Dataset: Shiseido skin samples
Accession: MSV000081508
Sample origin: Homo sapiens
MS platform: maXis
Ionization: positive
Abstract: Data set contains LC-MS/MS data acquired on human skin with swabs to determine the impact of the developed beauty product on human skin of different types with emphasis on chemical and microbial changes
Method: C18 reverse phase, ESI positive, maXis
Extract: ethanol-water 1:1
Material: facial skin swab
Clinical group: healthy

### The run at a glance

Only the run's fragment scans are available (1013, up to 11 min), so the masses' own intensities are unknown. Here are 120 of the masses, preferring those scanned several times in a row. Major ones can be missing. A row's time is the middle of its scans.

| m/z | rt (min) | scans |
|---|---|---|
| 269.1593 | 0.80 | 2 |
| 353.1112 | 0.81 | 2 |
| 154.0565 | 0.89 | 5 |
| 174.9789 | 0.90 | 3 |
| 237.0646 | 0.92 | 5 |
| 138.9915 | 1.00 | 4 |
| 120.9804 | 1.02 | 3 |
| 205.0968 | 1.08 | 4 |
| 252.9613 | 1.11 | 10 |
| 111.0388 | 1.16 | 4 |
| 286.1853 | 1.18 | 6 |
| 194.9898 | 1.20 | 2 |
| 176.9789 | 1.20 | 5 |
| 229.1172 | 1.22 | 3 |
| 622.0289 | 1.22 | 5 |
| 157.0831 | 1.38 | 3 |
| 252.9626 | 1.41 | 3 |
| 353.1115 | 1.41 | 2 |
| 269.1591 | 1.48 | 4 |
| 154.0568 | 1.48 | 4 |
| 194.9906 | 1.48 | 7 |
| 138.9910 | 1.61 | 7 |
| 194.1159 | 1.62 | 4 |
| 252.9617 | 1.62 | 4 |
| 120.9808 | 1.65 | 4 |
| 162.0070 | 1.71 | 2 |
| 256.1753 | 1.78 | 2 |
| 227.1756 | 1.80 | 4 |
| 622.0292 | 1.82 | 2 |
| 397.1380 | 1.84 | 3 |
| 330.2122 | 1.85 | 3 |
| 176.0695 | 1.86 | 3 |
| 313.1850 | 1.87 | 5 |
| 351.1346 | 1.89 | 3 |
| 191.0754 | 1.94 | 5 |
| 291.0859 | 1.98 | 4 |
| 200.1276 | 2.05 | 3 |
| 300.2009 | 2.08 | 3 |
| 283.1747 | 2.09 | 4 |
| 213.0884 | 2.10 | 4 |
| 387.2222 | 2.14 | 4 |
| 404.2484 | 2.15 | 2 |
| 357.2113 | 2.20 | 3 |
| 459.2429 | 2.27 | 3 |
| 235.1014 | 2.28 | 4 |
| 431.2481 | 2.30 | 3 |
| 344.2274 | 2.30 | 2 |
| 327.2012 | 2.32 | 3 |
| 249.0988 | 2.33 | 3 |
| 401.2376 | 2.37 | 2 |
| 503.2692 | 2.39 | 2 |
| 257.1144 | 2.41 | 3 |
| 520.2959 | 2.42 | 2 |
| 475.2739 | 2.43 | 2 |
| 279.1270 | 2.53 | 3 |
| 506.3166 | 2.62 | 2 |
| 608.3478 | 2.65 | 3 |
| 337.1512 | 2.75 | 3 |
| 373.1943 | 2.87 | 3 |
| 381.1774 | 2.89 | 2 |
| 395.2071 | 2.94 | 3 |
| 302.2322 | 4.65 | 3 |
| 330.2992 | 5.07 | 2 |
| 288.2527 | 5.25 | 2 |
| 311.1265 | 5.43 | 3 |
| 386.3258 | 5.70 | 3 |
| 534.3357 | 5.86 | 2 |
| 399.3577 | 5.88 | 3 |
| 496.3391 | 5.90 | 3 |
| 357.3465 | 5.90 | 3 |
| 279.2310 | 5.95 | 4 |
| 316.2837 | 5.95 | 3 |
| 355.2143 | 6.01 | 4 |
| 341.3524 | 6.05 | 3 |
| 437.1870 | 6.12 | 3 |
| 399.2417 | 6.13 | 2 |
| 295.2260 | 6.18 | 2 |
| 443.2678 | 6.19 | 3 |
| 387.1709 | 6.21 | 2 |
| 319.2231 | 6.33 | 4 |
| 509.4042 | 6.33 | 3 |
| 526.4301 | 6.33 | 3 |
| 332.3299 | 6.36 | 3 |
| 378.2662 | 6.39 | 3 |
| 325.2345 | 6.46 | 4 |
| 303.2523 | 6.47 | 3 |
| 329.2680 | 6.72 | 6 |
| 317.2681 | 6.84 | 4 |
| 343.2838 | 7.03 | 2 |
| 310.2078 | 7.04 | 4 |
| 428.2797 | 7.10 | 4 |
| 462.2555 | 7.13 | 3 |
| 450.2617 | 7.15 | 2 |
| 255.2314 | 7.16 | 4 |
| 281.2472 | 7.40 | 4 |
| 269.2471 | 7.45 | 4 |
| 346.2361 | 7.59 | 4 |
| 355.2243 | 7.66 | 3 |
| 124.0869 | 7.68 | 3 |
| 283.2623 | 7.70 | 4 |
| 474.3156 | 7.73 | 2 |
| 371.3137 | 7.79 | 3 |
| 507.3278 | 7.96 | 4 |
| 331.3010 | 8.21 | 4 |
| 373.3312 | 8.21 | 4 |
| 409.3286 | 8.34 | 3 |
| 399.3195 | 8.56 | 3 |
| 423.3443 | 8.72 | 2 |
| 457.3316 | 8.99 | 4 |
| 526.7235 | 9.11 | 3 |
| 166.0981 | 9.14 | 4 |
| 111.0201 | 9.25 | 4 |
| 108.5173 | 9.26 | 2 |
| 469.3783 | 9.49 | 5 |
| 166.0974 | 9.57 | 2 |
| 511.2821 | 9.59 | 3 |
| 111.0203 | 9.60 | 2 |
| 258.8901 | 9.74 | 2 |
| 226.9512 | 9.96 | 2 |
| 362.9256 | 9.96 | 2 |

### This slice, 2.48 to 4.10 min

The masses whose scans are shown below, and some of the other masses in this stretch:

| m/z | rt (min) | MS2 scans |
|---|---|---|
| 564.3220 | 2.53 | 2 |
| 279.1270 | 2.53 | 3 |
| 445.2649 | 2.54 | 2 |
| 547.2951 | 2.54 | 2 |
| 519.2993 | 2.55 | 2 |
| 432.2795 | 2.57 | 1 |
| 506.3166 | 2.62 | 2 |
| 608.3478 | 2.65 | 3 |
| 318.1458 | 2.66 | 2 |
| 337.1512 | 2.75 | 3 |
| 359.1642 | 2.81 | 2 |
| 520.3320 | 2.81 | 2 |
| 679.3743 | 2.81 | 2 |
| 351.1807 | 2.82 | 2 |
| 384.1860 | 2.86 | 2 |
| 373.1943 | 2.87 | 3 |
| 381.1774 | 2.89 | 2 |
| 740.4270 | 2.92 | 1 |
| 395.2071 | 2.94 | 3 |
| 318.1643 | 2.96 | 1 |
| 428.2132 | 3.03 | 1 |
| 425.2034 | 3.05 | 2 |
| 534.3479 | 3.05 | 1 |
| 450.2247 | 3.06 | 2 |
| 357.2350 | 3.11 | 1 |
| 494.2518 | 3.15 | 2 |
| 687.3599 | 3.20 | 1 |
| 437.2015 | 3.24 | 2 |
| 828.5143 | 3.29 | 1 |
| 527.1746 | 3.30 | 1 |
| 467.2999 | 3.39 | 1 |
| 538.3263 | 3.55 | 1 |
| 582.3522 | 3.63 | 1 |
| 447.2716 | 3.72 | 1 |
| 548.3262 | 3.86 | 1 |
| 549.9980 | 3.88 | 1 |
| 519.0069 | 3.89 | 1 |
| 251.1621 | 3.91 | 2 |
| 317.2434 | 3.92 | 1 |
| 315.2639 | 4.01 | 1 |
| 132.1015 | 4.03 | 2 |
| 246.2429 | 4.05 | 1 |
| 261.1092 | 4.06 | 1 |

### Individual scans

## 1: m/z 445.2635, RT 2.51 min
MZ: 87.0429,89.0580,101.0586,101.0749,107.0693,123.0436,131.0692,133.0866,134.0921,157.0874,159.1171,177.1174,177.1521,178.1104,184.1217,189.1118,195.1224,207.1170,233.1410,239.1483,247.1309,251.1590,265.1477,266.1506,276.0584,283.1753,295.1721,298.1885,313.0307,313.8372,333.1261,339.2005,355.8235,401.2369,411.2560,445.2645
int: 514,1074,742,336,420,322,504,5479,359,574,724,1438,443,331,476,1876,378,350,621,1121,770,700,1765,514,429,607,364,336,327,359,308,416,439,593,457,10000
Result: Ion C19H41O11+, likely [M+H]+ of C19H40O11; structure open. Estimated probability 0.92. Likely class: Glycerolipids.
Annotated peaks:
445.2645 C19H41O11+ precursor
401.2369 C17H37O10+ (C2H4O lost)
339.2005 C15H31O8+ (C4H10O3 lost)
295.1721 C13H27O7+ (C6H14O4 lost)
283.1753 C12H27O7+ (C7H14O4 lost)
239.1483 C10H23O6+
233.1410 C11H21O5+
207.1170 C16H15+
195.1224 C8H19O5+
189.1118 C9H17O4+
159.1171 C12H15+
157.0874 C8H13O3+
133.0866 C6H13O3+
131.0692 C6H11O3+
123.0436 C7H7O2+
107.0693 C4H11O3+
101.0586 C5H9O2+
89.0580 C4H9O2+
87.0429 C4H7O2+

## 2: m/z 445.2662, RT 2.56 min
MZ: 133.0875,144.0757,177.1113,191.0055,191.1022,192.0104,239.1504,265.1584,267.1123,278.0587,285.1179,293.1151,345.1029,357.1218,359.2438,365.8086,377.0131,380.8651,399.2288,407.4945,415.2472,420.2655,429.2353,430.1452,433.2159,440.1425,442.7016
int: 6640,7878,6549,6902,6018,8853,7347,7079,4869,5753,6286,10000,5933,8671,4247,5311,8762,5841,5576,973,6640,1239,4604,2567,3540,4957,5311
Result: Tentative composition C19H41O11+. A better scan would help confirm this. Much of the strong signal is not assigned to this ion.

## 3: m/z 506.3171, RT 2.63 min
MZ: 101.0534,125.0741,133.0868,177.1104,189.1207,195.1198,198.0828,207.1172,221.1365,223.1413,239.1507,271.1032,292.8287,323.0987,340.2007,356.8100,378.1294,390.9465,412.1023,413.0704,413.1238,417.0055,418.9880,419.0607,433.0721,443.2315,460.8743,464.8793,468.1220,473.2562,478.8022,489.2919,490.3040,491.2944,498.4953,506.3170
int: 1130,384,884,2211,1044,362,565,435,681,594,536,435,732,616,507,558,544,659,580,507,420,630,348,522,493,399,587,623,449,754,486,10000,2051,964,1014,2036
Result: Ion C21H48NO12+, likely [M+NH4]+ of C21H44O12; structure open. Estimated probability 0.89. Likely class: Glycerolipids. A better scan would help confirm this.
Annotated peaks:
506.3170 C21H48NO12+ precursor
489.2919 C21H45O12+ (NH3 lost)
271.1032 C9H19O9+
239.1507 C10H23O6+
221.1365 C10H21O5+
207.1172 C16H15+
177.1104 C8H17O4+
133.0868 C6H13O3+
Candidates for C21H44O12 [M+NH4]+, with the chance of each:
OCCOCCOCCOCCOCCOCC(O)COCCOCCOCCOCCO (in silico): 0.06
OCCOCCOCCOCCOCCOCCOCC(O)COCCOCCOCCO (in silico): 0.04
not listed: 0.90

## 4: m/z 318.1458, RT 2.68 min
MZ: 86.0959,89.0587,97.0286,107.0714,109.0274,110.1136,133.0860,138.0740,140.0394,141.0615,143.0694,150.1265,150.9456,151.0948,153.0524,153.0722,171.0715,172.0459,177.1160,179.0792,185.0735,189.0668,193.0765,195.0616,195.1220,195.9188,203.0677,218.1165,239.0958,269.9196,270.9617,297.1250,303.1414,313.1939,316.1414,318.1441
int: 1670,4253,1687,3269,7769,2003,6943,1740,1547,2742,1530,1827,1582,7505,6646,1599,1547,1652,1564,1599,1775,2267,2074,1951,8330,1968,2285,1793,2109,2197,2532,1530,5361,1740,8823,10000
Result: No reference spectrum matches. No confident formula. By mass alone: 89.0587 C4H9O2+, 86.0959 C5H12N+.

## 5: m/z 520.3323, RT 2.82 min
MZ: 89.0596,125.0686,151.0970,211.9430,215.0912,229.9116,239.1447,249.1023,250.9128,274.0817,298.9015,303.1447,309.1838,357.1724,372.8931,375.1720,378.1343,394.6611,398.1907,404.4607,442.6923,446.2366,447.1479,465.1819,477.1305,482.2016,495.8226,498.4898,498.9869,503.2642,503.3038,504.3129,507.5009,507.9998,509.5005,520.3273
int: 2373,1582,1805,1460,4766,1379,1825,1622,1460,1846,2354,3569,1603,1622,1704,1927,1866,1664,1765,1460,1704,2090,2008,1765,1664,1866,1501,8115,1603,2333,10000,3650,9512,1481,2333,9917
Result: Tentative composition C22H50NO12+. A better scan would help confirm this. Much of the strong signal is not assigned to this ion.

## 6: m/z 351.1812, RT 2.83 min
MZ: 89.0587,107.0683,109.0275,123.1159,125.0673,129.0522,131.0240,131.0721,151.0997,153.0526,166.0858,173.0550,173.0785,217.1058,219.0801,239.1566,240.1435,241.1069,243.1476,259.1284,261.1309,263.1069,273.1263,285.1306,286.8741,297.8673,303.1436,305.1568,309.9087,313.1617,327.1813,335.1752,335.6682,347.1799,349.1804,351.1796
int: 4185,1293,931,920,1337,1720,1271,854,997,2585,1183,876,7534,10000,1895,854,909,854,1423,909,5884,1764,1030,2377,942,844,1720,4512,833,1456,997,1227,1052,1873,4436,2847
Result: Tentative composition C19H27O6+. The call may need more than this one scan. Much of the strong signal is not assigned to this ion.

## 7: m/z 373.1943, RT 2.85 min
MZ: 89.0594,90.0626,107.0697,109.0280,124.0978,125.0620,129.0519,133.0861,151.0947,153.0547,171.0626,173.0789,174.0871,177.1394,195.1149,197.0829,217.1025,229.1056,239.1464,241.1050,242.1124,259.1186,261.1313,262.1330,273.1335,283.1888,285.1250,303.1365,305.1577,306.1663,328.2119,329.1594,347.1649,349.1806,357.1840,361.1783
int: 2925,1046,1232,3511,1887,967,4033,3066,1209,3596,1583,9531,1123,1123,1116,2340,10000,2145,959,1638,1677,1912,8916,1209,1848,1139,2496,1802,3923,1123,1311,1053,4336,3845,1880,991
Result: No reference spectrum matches. No confident formula. By mass alone: 107.0697 C4H11O3+, 89.0594 C4H9O2+.

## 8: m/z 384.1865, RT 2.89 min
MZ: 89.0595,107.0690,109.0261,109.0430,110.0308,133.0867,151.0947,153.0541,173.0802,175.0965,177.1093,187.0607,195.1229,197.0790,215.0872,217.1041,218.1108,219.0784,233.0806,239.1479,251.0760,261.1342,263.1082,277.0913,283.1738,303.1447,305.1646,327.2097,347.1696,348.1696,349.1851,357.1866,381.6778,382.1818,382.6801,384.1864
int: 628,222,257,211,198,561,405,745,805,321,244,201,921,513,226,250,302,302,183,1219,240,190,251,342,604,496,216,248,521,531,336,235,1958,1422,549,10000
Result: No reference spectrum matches. No confident formula. By mass alone: 107.0690 C4H11O3+, 89.0595 C4H9O2+.

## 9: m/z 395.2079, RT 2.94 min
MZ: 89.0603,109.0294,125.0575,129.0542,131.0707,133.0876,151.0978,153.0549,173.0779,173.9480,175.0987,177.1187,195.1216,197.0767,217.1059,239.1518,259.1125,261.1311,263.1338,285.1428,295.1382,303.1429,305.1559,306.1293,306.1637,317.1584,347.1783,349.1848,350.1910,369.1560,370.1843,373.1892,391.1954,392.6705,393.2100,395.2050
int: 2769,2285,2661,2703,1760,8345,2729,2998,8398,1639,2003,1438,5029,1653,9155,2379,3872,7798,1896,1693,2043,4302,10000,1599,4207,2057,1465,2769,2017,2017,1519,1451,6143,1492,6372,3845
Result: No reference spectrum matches. No confident formula. Mass differences fit C6H6 to 317.1584. By mass alone: 89.0603 C4H9O2+.

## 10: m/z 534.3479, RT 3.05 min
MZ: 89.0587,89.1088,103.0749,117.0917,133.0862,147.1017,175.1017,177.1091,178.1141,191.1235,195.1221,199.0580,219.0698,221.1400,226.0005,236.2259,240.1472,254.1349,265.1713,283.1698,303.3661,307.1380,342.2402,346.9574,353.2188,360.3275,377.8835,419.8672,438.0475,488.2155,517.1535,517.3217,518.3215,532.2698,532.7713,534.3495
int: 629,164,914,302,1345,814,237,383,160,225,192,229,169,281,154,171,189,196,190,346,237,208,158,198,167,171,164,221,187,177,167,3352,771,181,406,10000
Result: Ion formula C23H52NO12+; adduct and structure open. Estimated probability 0.97. Likely class: Organooxygen compounds.
Annotated peaks:
534.3495 C23H52NO12+ precursor
518.3215 C22H48NO12+ (CH4 lost)
517.3217 C23H49O12+ (NH3 lost)
283.1698 C19H23O2+
240.1472 C9H22NO6+
221.1400 C10H21O5+
199.0580 C9H11O5+
195.1221 C8H19O5+
147.1017 C7H15O3+
133.0862 C6H13O3+
117.0917 C6H13O2+
103.0749 C5H11O2+
89.0587 C4H9O2+

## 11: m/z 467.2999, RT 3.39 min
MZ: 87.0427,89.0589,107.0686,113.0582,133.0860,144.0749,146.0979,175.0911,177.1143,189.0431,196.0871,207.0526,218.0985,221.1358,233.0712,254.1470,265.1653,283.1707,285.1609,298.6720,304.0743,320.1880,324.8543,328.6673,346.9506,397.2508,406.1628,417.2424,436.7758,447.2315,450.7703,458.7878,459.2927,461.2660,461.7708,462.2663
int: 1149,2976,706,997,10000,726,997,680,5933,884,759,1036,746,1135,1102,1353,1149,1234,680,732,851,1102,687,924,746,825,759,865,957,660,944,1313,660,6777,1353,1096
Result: Tentative composition C26H43O7+. Estimated probability 0.53.
Annotated peaks:
265.1653 C12H25O6+
207.0526 C7H11O7+
113.0582 C6H9O2+
107.0686 C4H11O3+
87.0427 C4H7O2+

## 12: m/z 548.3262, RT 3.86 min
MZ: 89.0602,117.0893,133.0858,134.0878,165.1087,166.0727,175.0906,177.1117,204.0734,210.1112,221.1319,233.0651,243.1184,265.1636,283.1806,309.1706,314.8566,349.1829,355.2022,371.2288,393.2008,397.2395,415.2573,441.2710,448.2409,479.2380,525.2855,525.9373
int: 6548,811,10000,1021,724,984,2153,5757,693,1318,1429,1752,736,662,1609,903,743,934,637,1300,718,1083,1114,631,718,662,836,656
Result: Tentative composition C23H50NO13+. Estimated probability 0.56.
Annotated peaks:
448.2409 C17H38NO12+ (C6H12O lost)
441.2710 C20H41O10+ (C3H9NO3 lost)
397.2395 C18H37O9+ (C5H13NO4 lost)
371.2288 C16H35O9+ (C7H15NO4 lost)
265.1636 C12H25O6+
243.1184 C19H15+
233.0651 C9H13O7+
221.1319 C17H17+
210.1112 C11H16NO3+
177.1117 C8H17O4+
166.0727 C5H12NO5+
133.0858 C6H13O3+
117.0893 C6H13O2+
89.0602 C4H9O2+
Candidates for C23H46O13 [M+NH4]+, with the chance of each:
O=C(O)CCOCCOCCOCCOCCOCCOCCOCCOCCOCCOCCO: 0.43
not listed: 0.57

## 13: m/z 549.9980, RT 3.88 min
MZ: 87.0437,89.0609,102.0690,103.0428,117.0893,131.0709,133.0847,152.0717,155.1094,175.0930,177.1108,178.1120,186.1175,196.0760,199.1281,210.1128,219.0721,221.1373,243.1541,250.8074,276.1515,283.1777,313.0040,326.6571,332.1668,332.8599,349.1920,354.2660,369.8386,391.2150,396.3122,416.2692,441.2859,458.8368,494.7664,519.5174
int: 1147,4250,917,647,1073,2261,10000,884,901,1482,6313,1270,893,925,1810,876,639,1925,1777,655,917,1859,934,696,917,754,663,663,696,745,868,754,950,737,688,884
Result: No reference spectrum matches. No confident formula. By mass alone: 89.0609 C4H9O2+, 87.0437 C4H7O2+.

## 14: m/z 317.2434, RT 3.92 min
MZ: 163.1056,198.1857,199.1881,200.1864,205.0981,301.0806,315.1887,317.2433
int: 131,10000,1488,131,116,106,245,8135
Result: Tentative composition C16H33N2O4+. A better scan would help confirm this. Estimated probability 0.81.
Annotated peaks:
317.2433 C16H33N2O4+ precursor
198.1857 C12H24NO+ (C4H9NO3 lost)

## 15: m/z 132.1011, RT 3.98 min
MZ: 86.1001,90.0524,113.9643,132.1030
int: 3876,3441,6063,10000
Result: Ion formula C6H14NO2+; adduct and structure open. A better scan would help confirm this.

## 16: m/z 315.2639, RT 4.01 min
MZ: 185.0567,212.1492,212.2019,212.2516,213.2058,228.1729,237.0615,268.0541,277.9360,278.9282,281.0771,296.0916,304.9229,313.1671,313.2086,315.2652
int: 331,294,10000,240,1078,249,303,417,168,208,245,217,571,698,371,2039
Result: Ion formula C17H35N2O3+; adduct and structure open. A better scan would help confirm this. Estimated probability 0.97.
Annotated peaks:
315.2652 C17H35N2O3+ precursor
212.2019 C13H26NO+ (C4H9NO2 lost)
Candidates for C17H34N2O3 [M+H]+, with the chance of each:
2-[3-(decanoylamino)propyl-dimethylazaniumyl]acetate, CCCCCCCCCC(=O)NCCC[N+](C)(C)CC(=O)[O-]: 0.47
not listed: 0.53

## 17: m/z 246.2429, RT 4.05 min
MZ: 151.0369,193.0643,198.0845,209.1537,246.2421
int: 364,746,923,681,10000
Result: Tentative composition C14H32NO2+.

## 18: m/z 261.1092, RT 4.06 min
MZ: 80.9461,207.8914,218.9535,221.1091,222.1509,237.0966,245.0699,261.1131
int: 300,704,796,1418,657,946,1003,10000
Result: Tentative composition C13H18NaO4+. A better scan would help confirm this.

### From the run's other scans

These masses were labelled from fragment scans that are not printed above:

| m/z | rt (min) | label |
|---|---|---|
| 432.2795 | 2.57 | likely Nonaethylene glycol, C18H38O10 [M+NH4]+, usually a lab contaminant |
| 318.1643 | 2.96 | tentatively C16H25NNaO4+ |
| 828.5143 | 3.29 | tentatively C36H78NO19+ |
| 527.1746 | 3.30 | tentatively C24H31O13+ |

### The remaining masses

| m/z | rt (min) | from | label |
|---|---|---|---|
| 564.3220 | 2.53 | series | likely a PEG-type polymer or detergent, one of a series with steps of C2H4O |
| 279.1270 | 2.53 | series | likely a PEG-type polymer or detergent, one of a series with steps of C2H4O |
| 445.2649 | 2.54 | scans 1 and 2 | probably C19H40O11 [M+H]+ |
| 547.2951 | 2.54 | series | likely a PEG-type polymer or detergent, one of a series with steps of C2H4O |
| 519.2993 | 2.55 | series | likely a PEG-type polymer or detergent, one of a series with steps of C2H4O |
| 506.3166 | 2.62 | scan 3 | probably C21H44O12 [M+NH4]+ |
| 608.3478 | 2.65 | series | likely a PEG-type polymer or detergent, one of a series with steps of C2H4O |
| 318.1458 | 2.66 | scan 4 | unlabelled |
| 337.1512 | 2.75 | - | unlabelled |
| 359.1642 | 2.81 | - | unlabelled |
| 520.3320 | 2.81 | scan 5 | tentatively C22H50NO12+ (the spectrum may be mixed) |
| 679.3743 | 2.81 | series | likely a PEG-type polymer or detergent, one of a series with steps of C2H4O |
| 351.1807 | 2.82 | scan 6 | tentatively C19H27O6+ (the spectrum may be mixed), in a PEG-type series, so probably a contaminant |
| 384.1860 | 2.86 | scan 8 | unlabelled |
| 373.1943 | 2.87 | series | likely a PEG-type polymer or detergent, one of a series with steps of C2H4O |
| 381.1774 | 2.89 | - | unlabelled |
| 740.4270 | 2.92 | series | likely a PEG-type polymer or detergent, one of a series with steps of C2H4O |
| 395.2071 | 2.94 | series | likely a PEG-type polymer or detergent, one of a series with steps of C2H4O |
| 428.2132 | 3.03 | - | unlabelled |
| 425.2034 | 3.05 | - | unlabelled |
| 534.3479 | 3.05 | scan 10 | C23H52NO12+ |
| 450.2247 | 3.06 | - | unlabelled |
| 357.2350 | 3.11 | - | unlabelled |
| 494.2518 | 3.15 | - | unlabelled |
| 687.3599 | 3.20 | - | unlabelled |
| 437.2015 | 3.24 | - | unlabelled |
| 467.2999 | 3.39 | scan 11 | tentatively C26H43O7+ |
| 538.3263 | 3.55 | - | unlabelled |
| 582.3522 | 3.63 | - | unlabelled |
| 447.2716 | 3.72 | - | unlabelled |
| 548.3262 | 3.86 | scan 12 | tentatively C23H50NO13+ |
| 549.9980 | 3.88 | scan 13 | unlabelled |
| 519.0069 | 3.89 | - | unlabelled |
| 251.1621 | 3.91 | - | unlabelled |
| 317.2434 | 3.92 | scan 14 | tentatively C16H33N2O4+ |
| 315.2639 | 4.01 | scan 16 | probably C17H35N2O3+ |
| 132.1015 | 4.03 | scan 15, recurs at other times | probably C6H14NO2+ (perhaps background, or a peak's tail) |
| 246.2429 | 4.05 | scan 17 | tentatively C14H32NO2+ |
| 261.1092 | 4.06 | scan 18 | tentatively C13H18NaO4+ |